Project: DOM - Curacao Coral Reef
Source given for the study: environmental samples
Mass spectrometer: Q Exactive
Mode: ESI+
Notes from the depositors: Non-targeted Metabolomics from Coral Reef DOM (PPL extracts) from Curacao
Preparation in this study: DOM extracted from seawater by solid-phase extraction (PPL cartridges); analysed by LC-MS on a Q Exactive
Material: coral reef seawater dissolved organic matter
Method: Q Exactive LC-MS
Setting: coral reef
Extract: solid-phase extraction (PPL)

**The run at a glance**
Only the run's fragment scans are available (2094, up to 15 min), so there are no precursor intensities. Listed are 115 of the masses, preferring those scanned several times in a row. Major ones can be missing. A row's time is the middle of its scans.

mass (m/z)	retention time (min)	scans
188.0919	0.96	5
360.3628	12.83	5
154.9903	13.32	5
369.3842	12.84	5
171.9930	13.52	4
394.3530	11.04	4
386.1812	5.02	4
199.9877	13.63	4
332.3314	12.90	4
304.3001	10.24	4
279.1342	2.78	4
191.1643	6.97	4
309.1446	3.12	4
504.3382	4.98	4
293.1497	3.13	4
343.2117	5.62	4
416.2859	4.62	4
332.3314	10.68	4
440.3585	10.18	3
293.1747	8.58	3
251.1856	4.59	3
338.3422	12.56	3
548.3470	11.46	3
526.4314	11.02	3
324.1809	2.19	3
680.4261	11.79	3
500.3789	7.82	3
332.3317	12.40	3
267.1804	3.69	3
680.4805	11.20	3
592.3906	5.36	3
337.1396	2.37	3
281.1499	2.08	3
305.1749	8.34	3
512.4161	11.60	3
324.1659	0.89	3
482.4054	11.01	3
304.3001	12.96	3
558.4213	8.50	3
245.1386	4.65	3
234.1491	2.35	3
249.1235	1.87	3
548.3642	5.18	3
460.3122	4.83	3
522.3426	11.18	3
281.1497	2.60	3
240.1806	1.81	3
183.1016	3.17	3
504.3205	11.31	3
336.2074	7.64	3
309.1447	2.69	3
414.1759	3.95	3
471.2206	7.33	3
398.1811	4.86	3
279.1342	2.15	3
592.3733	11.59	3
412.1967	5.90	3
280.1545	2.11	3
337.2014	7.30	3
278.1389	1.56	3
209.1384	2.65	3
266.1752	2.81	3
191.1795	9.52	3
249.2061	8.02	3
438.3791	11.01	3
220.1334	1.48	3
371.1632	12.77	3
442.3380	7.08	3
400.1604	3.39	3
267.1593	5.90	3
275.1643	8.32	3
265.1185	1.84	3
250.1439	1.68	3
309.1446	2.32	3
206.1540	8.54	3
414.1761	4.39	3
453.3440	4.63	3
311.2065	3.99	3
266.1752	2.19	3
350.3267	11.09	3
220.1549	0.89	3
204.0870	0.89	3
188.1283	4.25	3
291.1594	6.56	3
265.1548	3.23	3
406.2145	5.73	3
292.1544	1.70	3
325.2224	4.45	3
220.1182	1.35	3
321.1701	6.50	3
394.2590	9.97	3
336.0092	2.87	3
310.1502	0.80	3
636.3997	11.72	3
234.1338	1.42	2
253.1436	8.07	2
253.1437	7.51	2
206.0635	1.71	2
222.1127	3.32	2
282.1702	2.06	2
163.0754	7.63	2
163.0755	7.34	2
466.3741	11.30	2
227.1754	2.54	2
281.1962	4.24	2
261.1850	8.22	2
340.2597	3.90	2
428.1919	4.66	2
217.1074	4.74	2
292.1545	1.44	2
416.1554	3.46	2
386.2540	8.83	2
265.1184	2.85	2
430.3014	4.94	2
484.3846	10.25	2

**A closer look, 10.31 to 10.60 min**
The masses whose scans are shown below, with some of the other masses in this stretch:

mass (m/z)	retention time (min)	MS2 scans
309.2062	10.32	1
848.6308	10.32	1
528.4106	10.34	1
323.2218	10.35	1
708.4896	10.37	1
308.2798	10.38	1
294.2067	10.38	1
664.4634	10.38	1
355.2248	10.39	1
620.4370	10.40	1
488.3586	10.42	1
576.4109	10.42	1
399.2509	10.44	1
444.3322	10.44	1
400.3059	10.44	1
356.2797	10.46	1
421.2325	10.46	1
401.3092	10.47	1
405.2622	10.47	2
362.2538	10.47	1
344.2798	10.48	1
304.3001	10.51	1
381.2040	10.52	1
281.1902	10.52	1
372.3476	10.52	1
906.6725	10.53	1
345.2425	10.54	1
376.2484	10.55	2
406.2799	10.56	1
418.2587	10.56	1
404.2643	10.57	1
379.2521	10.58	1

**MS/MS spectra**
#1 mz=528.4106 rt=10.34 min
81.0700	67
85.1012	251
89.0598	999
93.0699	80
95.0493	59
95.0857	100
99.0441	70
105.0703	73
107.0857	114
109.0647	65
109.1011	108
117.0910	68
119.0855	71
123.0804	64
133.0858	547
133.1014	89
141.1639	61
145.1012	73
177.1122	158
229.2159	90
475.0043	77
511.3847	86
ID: Likely formula C26H54O9 ([M+NH4]+, ion C26H58NO9+). Confidence 0.96.
Possible structures for C26H54O9 [M+NH4]+ (probability):
  CCCCCCCCCCOCCOCCOCCOCCOCCOCCOCCOCCO 46%
  CC(C)CCCCCCCOCCOCCOCCOCCOCCOCCOCCOCCO 5%
  not listed 49%
Fragment ions:
  81.0700: C6H9+
  85.1012: C6H13+
  89.0598: C4H9O2+
  93.0699: C7H9+
  95.0493: C6H7O+
  95.0857: C7H11+
  99.0441: C5H7O2+
  105.0703: C8H9+
  107.0857: C8H11+
  109.0647: C7H9O+
  109.1011: C8H13+
  117.0910: C6H13O2+
  119.0855: C9H11+
  123.0804: C8H11O+
  133.0858: C6H13O3+
  133.1014: C10H13+
  141.1639: C10H21+
  145.1012: C11H13+
  177.1122: C8H17O4+
  229.2159: C14H29O2+
  511.3847: C26H55O9+ loss of NH3

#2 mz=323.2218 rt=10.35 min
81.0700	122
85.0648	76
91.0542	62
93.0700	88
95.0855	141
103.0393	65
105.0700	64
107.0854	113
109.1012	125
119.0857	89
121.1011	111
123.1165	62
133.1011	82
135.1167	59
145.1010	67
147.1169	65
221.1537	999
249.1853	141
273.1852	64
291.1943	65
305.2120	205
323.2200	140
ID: Likely formula C19H30O4 ([M+H]+, ion C19H31O4+). Confidence 0.84.
Fragment ions:
  81.0700: C6H9+
  85.0648: C5H9O+
  91.0542: C7H7+
  93.0700: C7H9+
  95.0855: C7H11+
  103.0393: C4H7O3+
  105.0700: C8H9+
  107.0854: C8H11+
  109.1012: C8H13+
  119.0857: C9H11+
  121.1011: C9H13+
  123.1165: C9H15+
  133.1011: C10H13+ loss of C9H18O4
  135.1167: C10H15+ loss of C9H16O4
  145.1010: C11H13+ loss of C8H18O4
  147.1169: C11H15+ loss of C8H16O4
  221.1537: C14H21O2+ loss of C5H10O2
  249.1853: C16H25O2+ loss of C3H6O2
  273.1852: C18H25O2+
  305.2120: C19H29O3+ loss of H2O
  323.2200: C19H31O4+ (precursor)

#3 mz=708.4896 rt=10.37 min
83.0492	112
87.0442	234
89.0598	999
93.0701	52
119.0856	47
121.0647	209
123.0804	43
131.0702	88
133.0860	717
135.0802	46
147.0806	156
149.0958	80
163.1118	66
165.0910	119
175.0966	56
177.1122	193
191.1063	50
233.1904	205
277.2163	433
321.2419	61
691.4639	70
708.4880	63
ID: Tentatively Octoxynol-11, CC(C)(C)CC(C)(C)c1ccc(OCCOCCOCCOCCOCCOCCOCCOCCOCCOCCOCCO)cc1 (C36H66O12, [M+NH4]+). Confidence 0.57.
Possible structures for C36H66O12 [M+NH4]+ (probability):
  Octoxynol-11, CC(C)(C)CC(C)(C)c1ccc(OCCOCCOCCOCCOCCOCCOCCOCCOCCOCCOCCO)cc1 57%
  CCCCCCCCc1ccc(OCCOCCOCCOCCOCCOCCOCCOCCOCCOCCOCCO)cc1 8%
  not listed 35%
Fragment ions:
  83.0492: C5H7O+
  87.0442: C4H7O2+
  89.0598: C4H9O2+
  93.0701: C7H9+
  119.0856: C9H11+
  121.0647: C8H9O+
  123.0804: C8H11O+
  131.0702: C6H11O3+
  133.0860: C6H13O3+
  135.0802: C9H11O+
  147.0806: C10H11O+
  149.0958: C10H13O+
  163.1118: C11H15O+
  165.0910: C10H13O2+
  175.0966: C8H15O4+
  177.1122: C8H17O4+
  191.1063: C12H15O2+
  233.1904: C16H25O+
  277.2163: C18H29O2+
  321.2419: C20H33O3+
  691.4639: C36H67O12+ loss of NH3
  708.4880: C36H70NO12+ (precursor)

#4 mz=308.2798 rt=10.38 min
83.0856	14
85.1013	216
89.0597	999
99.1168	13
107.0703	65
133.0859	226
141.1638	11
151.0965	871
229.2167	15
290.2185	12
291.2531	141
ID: Tentatively 2-[2-(2-decoxyethoxy)ethoxy]ethanol, CCCCCCCCCCOCCOCCOCCO or a related isomer (C16H34O4, [M+NH4]+). Confidence 0.56.
Fragment ions:
  85.1013: C6H13+
  107.0703: C4H11O3+
  151.0965: C6H15O4+ loss of C10H23N
  291.2531: C16H35O4+ loss of NH3

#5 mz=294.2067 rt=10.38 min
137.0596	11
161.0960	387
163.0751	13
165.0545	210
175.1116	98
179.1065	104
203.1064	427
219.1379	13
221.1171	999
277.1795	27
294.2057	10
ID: Ion formula C17H28NO3+; adduct and structure open. Confidence 1.00.
Fragment ions:
  161.0960: C11H13O+ loss of C6H15NO2
  165.0545: C9H9O3+ loss of C8H19N
  175.1116: C12H15O+ loss of C5H13NO2
  179.1065: C11H15O2+ loss of C6H13NO
  221.1171: C13H17O3+ loss of C4H11N
  294.2057: C17H28NO3+ (precursor)

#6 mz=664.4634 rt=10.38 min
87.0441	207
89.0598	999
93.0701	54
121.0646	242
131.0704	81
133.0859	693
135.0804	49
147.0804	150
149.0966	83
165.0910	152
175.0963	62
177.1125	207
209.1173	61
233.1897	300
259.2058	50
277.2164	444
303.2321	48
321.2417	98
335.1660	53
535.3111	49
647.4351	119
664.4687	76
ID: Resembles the [M+NH4]+ spectrum of Nonoxynol-9 (CCCCCCCCCc1ccc(OCCOCCOCCOCCOCCOCCOCCOCCOCCO)cc1, m/z 634.4525); the precursor differs by +CH2O. Formula C34H62O11, [M+NH4]+. The formula is firmer than the structure.
Fragment ions:
  87.0441: C4H7O2+
  89.0598: C4H9O2+
  93.0701: C7H9+
  121.0646: C8H9O+
  131.0704: C6H11O3+
  133.0859: C6H13O3+
  135.0804: C9H11O+
  147.0804: C10H11O+
  149.0966: C10H13O+
  165.0910: C10H13O2+
  175.0963: C8H15O4+
  177.1125: C8H17O4+
  209.1173: C12H17O3+
  277.2164: C18H29O2+
  303.2321: C20H31O2+
  321.2417: C20H33O3+
  647.4351: C34H63O11+ loss of NH3
  664.4687: C34H66NO11+ (precursor)

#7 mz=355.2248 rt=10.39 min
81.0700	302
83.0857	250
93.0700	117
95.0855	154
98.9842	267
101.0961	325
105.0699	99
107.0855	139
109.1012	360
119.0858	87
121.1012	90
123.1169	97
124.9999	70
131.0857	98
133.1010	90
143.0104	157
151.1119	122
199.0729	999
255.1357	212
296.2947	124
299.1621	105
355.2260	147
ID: Likely formula C16H35O6P ([M+H]+, ion C16H36O6P+). Confidence 0.94.
Possible structures for C16H35O6P [M+H]+ (probability):
  CCCCOCCOP(=O)(OCCCC)OCCOCCCC (in silico) 22%
  not listed 78%
Fragment ions:
  81.0700: C6H9+
  83.0857: C6H11+
  93.0700: C7H9+
  95.0855: C7H11+
  98.9842: H4O4P+
  101.0961: C6H13O+
  105.0699: C8H9+
  107.0855: C8H11+
  109.1012: C8H13+
  119.0858: C9H11+
  121.1012: C9H13+
  123.1169: C9H15+
  124.9999: C2H6O4P+
  131.0857: C10H11+
  133.1010: C10H13+
  143.0104: C2H8O5P+
  151.1119: C10H15O+
  199.0729: C6H16O5P+ loss of C10H20O
  255.1357: C10H24O5P+ loss of C6H12O
  299.1621: C12H28O6P+ loss of C4H8
  355.2260: C16H36O6P+ (precursor)

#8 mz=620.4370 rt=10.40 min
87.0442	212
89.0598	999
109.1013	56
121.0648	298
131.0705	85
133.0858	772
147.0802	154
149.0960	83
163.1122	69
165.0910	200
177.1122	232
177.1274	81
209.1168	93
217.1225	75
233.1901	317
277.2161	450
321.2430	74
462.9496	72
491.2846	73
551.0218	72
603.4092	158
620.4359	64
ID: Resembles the [M+NH4]+ spectrum of Nonoxynol-9 (CCCCCCCCCc1ccc(OCCOCCOCCOCCOCCOCCOCCOCCOCCO)cc1, m/z 634.4525); the precursor differs by -CH2. So [M+NH4]+ of C32H58O10. Suggests one CH2 fewer (demethylated form or lower homolog). The link is tentative.
Fragment ions:
  87.0442: C4H7O2+
  89.0598: C4H9O2+
  121.0648: C8H9O+
  131.0705: C6H11O3+
  133.0858: C6H13O3+
  147.0802: C10H11O+
  149.0960: C10H13O+
  163.1122: C11H15O+
  165.0910: C10H13O2+
  177.1122: C8H17O4+
  209.1168: C12H17O3+
  233.1901: C16H25O+
  277.2161: C18H29O2+
  321.2430: C20H33O3+
  491.2846: C24H43O10+ loss of C8H19N
  603.4092: C32H59O10+ loss of NH3
  620.4359: C32H62NO10+ (precursor)

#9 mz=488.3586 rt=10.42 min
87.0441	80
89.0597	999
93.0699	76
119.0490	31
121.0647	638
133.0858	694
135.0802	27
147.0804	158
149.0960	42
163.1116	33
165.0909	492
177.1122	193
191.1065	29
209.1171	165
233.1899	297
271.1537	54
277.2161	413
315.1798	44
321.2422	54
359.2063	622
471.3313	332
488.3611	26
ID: [M+NH4]+ of C26H46O7, probably CC(C)(C)CC(C)(C)c1ccc(OCCOCCOCCOCCOCCOCCO)cc1. Confidence 0.78.
Possible structures for C26H46O7 [M+NH4]+ (probability):
  CC(C)(C)CC(C)(C)c1ccc(OCCOCCOCCOCCOCCOCCO)cc1 78%
  not listed 22%
Fragment ions:
  87.0441: C4H7O2+
  93.0699: C7H9+
  121.0647: C8H9O+
  147.0804: C10H11O+
  149.0960: C10H13O+
  165.0909: C10H13O2+
  209.1171: C12H17O3+
  233.1899: C16H25O+
  271.1537: C14H23O5+
  315.1798: C16H27O6+ loss of C10H23NO
  359.2063: C18H31O7+ loss of C8H19N
  471.3313: C26H47O7+ loss of NH3
  488.3611: C26H50NO7+ (precursor)

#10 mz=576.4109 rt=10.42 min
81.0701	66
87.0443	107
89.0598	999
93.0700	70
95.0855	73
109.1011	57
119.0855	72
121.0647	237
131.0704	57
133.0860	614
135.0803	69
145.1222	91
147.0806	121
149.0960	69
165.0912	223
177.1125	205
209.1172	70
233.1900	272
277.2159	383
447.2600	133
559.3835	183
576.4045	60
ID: Tentatively Anapoe-X-114, CC(C)(C)CC(C)(C)c1ccc(OCCOCCOCCOCCOCCOCCOCCOCCO)cc1 (C30H54O9, [M+NH4]+). Confidence 0.51.
Possible structures for C30H54O9 [M+NH4]+ (probability):
  Anapoe-X-114, CC(C)(C)CC(C)(C)c1ccc(OCCOCCOCCOCCOCCOCCOCCOCCO)cc1 51%
  CCCCCCCCc1ccc(OCCOCCOCCOCCOCCOCCOCCOCCO)cc1 11%
  not listed 38%
Fragment ions:
  81.0701: C6H9+
  87.0443: C4H7O2+
  89.0598: C4H9O2+
  93.0700: C7H9+
  95.0855: C7H11+
  109.1011: C8H13+
  119.0855: C9H11+
  121.0647: C8H9O+
  131.0704: C6H11O3+
  133.0860: C6H13O3+
  135.0803: C9H11O+
  145.1222: C8H17O2+
  147.0806: C10H11O+
  149.0960: C10H13O+
  165.0912: C10H13O2+
  177.1125: C8H17O4+
  209.1172: C12H17O3+
  233.1900: C16H25O+
  277.2159: C18H29O2+
  447.2600: C22H39O9+ loss of C8H19N
  559.3835: C30H55O9+ loss of NH3
  576.4045: C30H58NO9+ (precursor)

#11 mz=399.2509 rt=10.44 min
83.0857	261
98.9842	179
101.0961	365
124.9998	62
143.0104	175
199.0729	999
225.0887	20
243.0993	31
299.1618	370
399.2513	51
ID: Putatively Tri(butoxyethyl)phosphate (C18H39O7P, [M+H]+): CCCCOCCOP(=O)(OCCOCCCC)OCCOCCCC.
Fragment ions:
  83.0857: C6H11+
  98.9842: H4O4P+
  101.0961: C6H13O+
  124.9998: C2H6O4P+
  143.0104: C2H8O5P+
  199.0729: C6H16O5P+
  225.0887: C8H18O5P+ loss of C10H22O2
  243.0993: C8H20O6P+ loss of C10H20O
  299.1618: C12H28O6P+ loss of C6H12O
  399.2513: C18H40O7P+ (precursor)

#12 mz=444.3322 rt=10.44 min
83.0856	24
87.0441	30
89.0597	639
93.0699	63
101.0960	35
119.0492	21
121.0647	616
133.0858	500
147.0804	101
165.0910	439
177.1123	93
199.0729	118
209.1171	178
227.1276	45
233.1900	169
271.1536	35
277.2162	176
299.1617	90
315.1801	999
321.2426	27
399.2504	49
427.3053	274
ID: [M+NH4]+ of C24H42O6, probably CC(C)(C)CC(C)(C)c1ccc(OCCOCCOCCOCCOCCO)cc1. Confidence 0.76.
Possible structures for C24H42O6 [M+NH4]+ (probability):
  CC(C)(C)CC(C)(C)c1ccc(OCCOCCOCCOCCOCCO)cc1 76%
  not listed 24%
Fragment ions:
  93.0699: C7H9+
  121.0647: C8H9O+
  147.0804: C10H11O+
  165.0910: C10H13O2+
  209.1171: C12H17O3+
  227.1276: C12H19O4+
  233.1900: C16H25O+
  315.1801: C16H27O6+ loss of C8H19N
  427.3053: C24H43O6+ loss of NH3

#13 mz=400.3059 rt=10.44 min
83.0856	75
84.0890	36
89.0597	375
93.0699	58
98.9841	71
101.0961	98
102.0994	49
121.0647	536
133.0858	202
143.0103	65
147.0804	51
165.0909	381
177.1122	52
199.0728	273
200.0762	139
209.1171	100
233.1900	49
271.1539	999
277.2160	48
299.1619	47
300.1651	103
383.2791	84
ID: Tentatively Triton X-45(n=4), CC(C)(C)CC(C)(C)c1ccc(OCCOCCOCCOCCO)cc1 or a related isomer (C22H38O5, [M+NH4]+). Confidence 0.51.
Possible structures for C22H38O5 [M+NH4]+ (probability):
  Triton X-45(n=4), CC(C)(C)CC(C)(C)c1ccc(OCCOCCOCCOCCO)cc1 35%
  not listed 65%
Fragment ions:
  83.0856: C6H11+
  93.0699: C7H9+
  101.0961: C6H13O+
  121.0647: C8H9O+
  147.0804: C10H11O+
  165.0909: C10H13O2+
  209.1171: C12H17O3+
  271.1539: C14H23O5+ loss of C8H19N
  383.2791: C22H39O5+ loss of NH3

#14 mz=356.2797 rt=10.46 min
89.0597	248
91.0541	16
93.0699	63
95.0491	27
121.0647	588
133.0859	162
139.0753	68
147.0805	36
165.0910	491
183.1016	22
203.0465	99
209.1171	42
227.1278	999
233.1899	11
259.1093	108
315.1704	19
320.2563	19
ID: Tentatively CC(C)(C)CC(C)(C)c1ccc(OCCOCCOCCO)cc1 (C20H34O4, [M+NH4]+). Confidence 0.63.
Possible structures for C20H34O4 [M+NH4]+ (probability):
  CC(C)(C)CC(C)(C)c1ccc(OCCOCCOCCO)cc1 63%
  CCCCCC(C)(C)c1ccc(OCCOCCOCCO)cc1 6%
  not listed 31%
Fragment ions:
  93.0699: C7H9+
  121.0647: C8H9O+
  139.0753: C8H11O2+
  165.0910: C10H13O2+
  227.1278: C12H19O4+ loss of C8H19N

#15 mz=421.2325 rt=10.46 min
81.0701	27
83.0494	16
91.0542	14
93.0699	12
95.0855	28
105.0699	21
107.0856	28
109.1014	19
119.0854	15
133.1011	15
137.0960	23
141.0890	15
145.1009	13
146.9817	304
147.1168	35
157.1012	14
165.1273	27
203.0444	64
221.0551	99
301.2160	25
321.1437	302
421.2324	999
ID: Comes out with scan 11, and together they fit one molecule, C18H39O7P, as [M+H]+ there and [M+Na]+ here. That would make the ion C18H39NaO7P+.
Possible structures for C18H39O7P [M+Na]+ (probability):
  Tri(butoxyethyl)phosphate, CCCCOCCOP(=O)(OCCOCCCC)OCCOCCCC 16%
  not listed 84%
Fragment ions:
  81.0701: C6H9+
  83.0494: C5H7O+
  91.0542: C7H7+
  95.0855: C7H11+
  105.0699: C8H9+
  107.0856: C8H11+
  109.1014: C8H13+
  119.0854: C9H11+
  133.1011: C10H13+
  137.0960: C9H13O+
  141.0890: C6H14NaO2+
  145.1009: C11H13+
  146.9817: C2H5NaO4P+
  147.1168: C11H15+
  157.1012: C12H13+
  165.1273: C11H17O+
  203.0444: C6H13NaO4P+
  221.0551: C6H15NaO5P+
  321.1437: C12H27NaO6P+ loss of C6H12O
  421.2324: C18H39NaO7P+ (precursor)

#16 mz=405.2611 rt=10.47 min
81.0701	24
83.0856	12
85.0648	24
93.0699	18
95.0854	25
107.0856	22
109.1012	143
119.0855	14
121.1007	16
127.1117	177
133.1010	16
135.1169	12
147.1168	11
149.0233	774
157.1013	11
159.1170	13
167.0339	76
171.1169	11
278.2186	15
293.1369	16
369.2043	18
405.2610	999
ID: Elutes with scan 13, and together they fit one molecule, C22H38O5, as [M+NH4]+ there and [M+Na]+ here. That would make the ion C22H38NaO5+.
Fragment ions:
  109.1012: C8H13+
  127.1117: C8H15O+
  149.0233: C8H5O3+
  167.0339: C8H7O4+
  405.2610: C22H38NaO5+ (precursor)

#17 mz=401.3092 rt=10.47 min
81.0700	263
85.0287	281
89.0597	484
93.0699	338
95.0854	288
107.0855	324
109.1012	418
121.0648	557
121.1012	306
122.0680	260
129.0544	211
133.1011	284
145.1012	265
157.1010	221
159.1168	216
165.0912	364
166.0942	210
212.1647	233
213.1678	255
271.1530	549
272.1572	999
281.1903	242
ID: Ion formula probably C22H42NO5+. What was isolated is the M+1 isotope of that ion. Confidence 0.81.

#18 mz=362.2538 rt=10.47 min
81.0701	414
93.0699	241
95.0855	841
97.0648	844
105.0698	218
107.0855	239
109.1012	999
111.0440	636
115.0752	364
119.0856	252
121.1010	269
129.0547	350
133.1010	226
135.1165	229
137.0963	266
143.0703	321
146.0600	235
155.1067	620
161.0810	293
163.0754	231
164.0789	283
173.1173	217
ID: Ion formula C18H36NO6+; adduct and structure open. Confidence 1.00.
Fragment ions:
  81.0701: C6H9+
  93.0699: C7H9+
  95.0855: C7H11+
  97.0648: C6H9O+
  105.0698: C8H9+
  107.0855: C8H11+
  109.1012: C8H13+
  111.0440: C6H7O2+
  115.0752: C6H11O2+
  119.0856: C9H11+
  121.1010: C9H13+
  129.0547: C6H9O3+
  133.1010: C10H13+
  135.1165: C10H15+
  137.0963: C9H13O+
  143.0703: C7H11O3+
  155.1067: C9H15O2+
  161.0810: C7H13O4+
  163.0754: C10H11O2+
  173.1173: C9H17O3+ loss of C9H19NO3

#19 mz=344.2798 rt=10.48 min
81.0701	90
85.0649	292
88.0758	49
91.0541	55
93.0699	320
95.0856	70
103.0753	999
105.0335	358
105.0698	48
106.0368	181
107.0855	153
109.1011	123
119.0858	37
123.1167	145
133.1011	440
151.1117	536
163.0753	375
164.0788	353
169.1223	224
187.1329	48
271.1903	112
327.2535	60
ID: Ion formula C19H38NO4+; adduct and structure open. Confidence 0.97.
Fragment ions:
  81.0701: C6H9+
  85.0649: C5H9O+
  91.0541: C7H7+
  93.0699: C7H9+
  95.0856: C7H11+
  103.0753: C5H11O2+
  105.0335: C7H5O+
  105.0698: C8H9+
  107.0855: C8H11+
  109.1011: C8H13+
  123.1167: C9H15+
  133.1011: C10H13+
  151.1117: C10H15O+
  163.0753: C10H11O2+
  169.1223: C10H17O2+ loss of C9H21NO2
  187.1329: C10H19O3+ loss of C9H19NO
  271.1903: C15H27O4+ loss of C4H11N
  327.2535: C19H35O4+ loss of NH3

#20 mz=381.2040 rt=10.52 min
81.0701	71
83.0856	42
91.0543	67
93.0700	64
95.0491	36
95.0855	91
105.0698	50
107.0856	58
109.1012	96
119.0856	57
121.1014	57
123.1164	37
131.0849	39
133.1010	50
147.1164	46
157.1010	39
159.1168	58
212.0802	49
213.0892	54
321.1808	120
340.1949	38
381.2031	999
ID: Likely formula C22H30O4 ([M+Na]+, ion C22H30NaO4+). Confidence 0.74.
Fragment ions:
  81.0701: C6H9+
  83.0856: C6H11+
  91.0543: C7H7+
  93.0700: C7H9+
  95.0491: C6H7O+
  95.0855: C7H11+
  105.0698: C8H9+
  107.0856: C8H11+
  109.1012: C8H13+
  119.0856: C9H11+
  121.1014: C9H13+
  123.1164: C9H15+
  131.0849: C10H11+
  133.1010: C10H13+
  147.1164: C11H15+
  157.1010: C12H13+
  159.1168: C12H15+
  212.0802: C12H13NaO2+•
  213.0892: C12H14NaO2+ loss of C10H16O2
  381.2031: C22H30NaO4+ (precursor)

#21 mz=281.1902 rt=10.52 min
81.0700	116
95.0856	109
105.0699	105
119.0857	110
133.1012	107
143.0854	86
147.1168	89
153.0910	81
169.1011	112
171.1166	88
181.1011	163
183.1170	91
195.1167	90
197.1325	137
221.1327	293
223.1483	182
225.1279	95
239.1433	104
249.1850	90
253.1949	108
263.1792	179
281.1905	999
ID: Ion formula C20H25O+; adduct and structure open. Confidence 1.00.
Fragment ions:
  81.0700: C6H9+
  95.0856: C7H11+ loss of C13H14O
  105.0699: C8H9+ loss of C12H16O
  119.0857: C9H11+ loss of C11H14O
  133.1012: C10H13+ loss of C10H12O
  143.0854: C11H11+ loss of C9H14O
  147.1168: C11H15+ loss of C9H10O
  169.1011: C13H13+ loss of C7H12O
  171.1166: C13H15+ loss of C7H10O
  181.1011: C14H13+ loss of C6H12O
  183.1170: C14H15+ loss of C6H10O
  195.1167: C15H15+ loss of C5H10O
  197.1325: C15H17+ loss of C5H8O
  221.1327: C17H17+ loss of C3H8O
  223.1483: C17H19+ loss of C3H6O
  225.1279: C16H17O+ loss of C4H8
  239.1433: C17H19O+ loss of C3H6
  253.1949: C19H25+ loss of CO
  263.1792: C20H23+ loss of H2O
  281.1905: C20H25O+ (precursor)

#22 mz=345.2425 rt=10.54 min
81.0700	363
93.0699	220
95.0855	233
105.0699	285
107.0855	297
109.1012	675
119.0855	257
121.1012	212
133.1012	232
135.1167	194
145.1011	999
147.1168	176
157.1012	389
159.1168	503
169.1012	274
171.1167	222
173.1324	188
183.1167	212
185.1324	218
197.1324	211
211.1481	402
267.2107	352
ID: Ion formula C22H33O3+; adduct and structure open. Confidence 1.00.
Fragment ions:
  81.0700: C6H9+
  93.0699: C7H9+
  95.0855: C7H11+
  105.0699: C8H9+
  107.0855: C8H11+
  109.1012: C8H13+
  119.0855: C9H11+
  121.1012: C9H13+
  133.1012: C10H13+
  135.1167: C10H15+
  145.1011: C11H13+
  147.1168: C11H15+ loss of C11H18O3
  157.1012: C12H13+ loss of C10H20O3
  159.1168: C12H15+ loss of C10H18O3
  169.1012: C13H13+ loss of C9H20O3
  171.1167: C13H15+ loss of C9H18O3
  173.1324: C13H17+ loss of C9H16O3
  183.1167: C14H15+ loss of C8H18O3
  185.1324: C14H17+ loss of C8H16O3
  197.1324: C15H17+ loss of C7H16O3
  211.1481: C16H19+ loss of C6H14O3
  267.2107: C20H27+ loss of C2H6O3

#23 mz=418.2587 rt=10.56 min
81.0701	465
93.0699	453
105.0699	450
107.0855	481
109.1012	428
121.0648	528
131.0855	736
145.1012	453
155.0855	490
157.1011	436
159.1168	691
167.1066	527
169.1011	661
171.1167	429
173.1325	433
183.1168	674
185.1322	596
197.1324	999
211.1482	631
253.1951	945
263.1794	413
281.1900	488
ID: Ion formula C24H36NO5+; adduct and structure open. Confidence 0.99.
Fragment ions:
  81.0701: C6H9+
  93.0699: C7H9+
  105.0699: C8H9+
  107.0855: C8H11+
  109.1012: C8H13+
  121.0648: C8H9O+
  131.0855: C10H11+
  145.1012: C11H13+
  155.0855: C12H11+
  157.1011: C12H13+
  159.1168: C12H15+
  167.1066: C10H15O2+
  169.1011: C13H13+
  171.1167: C13H15+
  173.1325: C13H17+
  183.1168: C14H15+
  185.1322: C14H17+
  197.1324: C15H17+
  211.1482: C16H19+
  253.1951: C19H25+ loss of C5H11NO5
  281.1900: C20H25O+ loss of C4H11NO4

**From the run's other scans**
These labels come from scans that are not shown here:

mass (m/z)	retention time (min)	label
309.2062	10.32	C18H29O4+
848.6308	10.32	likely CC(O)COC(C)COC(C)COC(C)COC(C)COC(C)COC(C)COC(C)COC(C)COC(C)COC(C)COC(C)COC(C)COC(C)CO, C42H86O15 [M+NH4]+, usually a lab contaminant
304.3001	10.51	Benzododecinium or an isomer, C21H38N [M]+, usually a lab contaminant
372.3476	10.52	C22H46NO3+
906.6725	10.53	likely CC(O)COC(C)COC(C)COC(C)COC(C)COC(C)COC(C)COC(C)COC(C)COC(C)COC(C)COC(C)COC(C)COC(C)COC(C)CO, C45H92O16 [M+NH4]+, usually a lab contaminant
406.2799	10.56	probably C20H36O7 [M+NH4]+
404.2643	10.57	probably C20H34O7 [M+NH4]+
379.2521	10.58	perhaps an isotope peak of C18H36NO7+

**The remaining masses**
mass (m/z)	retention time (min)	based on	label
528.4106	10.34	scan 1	probably C26H54O9 [M+NH4]+, in a PEG-type series, so probably a contaminant
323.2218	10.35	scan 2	probably C19H30O4 [M+H]+
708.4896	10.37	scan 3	tentatively Octoxynol-11, C36H66O12 [M+NH4]+, usually a lab contaminant
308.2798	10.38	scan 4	tentatively 2-[2-(2-decoxyethoxy)ethoxy]ethanol or an isomer, C16H34O4 [M+NH4]+, usually a lab contaminant
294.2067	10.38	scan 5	C17H28NO3+
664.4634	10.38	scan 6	probably C34H62O11 [M+NH4]+
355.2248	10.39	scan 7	probably C16H35O6P [M+H]+
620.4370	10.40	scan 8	probably C32H58O10 [M+NH4]+
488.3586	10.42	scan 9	likely CC(C)(C)CC(C)(C)c1ccc(OCCOCCOCCOCCOCCOCCO)cc1, C26H46O7 [M+NH4]+, usually a lab contaminant
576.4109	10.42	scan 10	tentatively Anapoe-X-114, C30H54O9 [M+NH4]+, usually a lab contaminant
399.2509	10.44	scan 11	putatively Tri(butoxyethyl)phosphate, C18H39O7P [M+H]+, usually a lab contaminant
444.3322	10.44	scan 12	likely CC(C)(C)CC(C)(C)c1ccc(OCCOCCOCCOCCOCCO)cc1, C24H42O6 [M+NH4]+, usually a lab contaminant
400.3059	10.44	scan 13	tentatively Triton X-45(n=4) or an isomer, C22H38O5 [M+NH4]+, usually a lab contaminant
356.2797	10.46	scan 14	tentatively CC(C)(C)CC(C)(C)c1ccc(OCCOCCOCCO)cc1, C20H34O4 [M+NH4]+, usually a lab contaminant
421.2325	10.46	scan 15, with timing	probably [M+Na]+ of the molecule that gives 399.2509 (putatively Tri(butoxyethyl)phosphate), usually a lab contaminant
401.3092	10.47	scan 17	perhaps an isotope peak of C22H42NO5+
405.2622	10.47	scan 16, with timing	probably [M+Na]+ of the molecule that gives 400.3059 (tentatively Triton X-45(n=4) or an isomer), usually a lab contaminant
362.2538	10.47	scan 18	C18H36NO6+
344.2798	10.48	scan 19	C19H38NO4+
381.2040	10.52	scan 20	probably C22H30O4 [M+Na]+
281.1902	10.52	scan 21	C20H25O+
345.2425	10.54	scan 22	C22H33O3+
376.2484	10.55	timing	probably [M+NH4]+ of the molecule that gives 381.2040 (C22H30O4)
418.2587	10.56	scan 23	C24H36NO5+

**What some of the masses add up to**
- At 10.44 min, 2 masses probably come from one molecule, putatively Tri(butoxyethyl)phosphate (C18H39O7P), usually a lab contaminant: 399.2509 [M+H]+ and 421.2325 [M+Na]+.
- At 10.44 min, 2 masses probably come from one molecule, tentatively Triton X-45(n=4) or an isomer (C22H38O5), usually a lab contaminant: 400.3059 [M+NH4]+ and 405.2622 [M+Na]+.
- At 10.52 min, 2 masses probably come from one molecule, C22H30O4: 381.2040 [M+Na]+ and 376.2484 [M+NH4]+.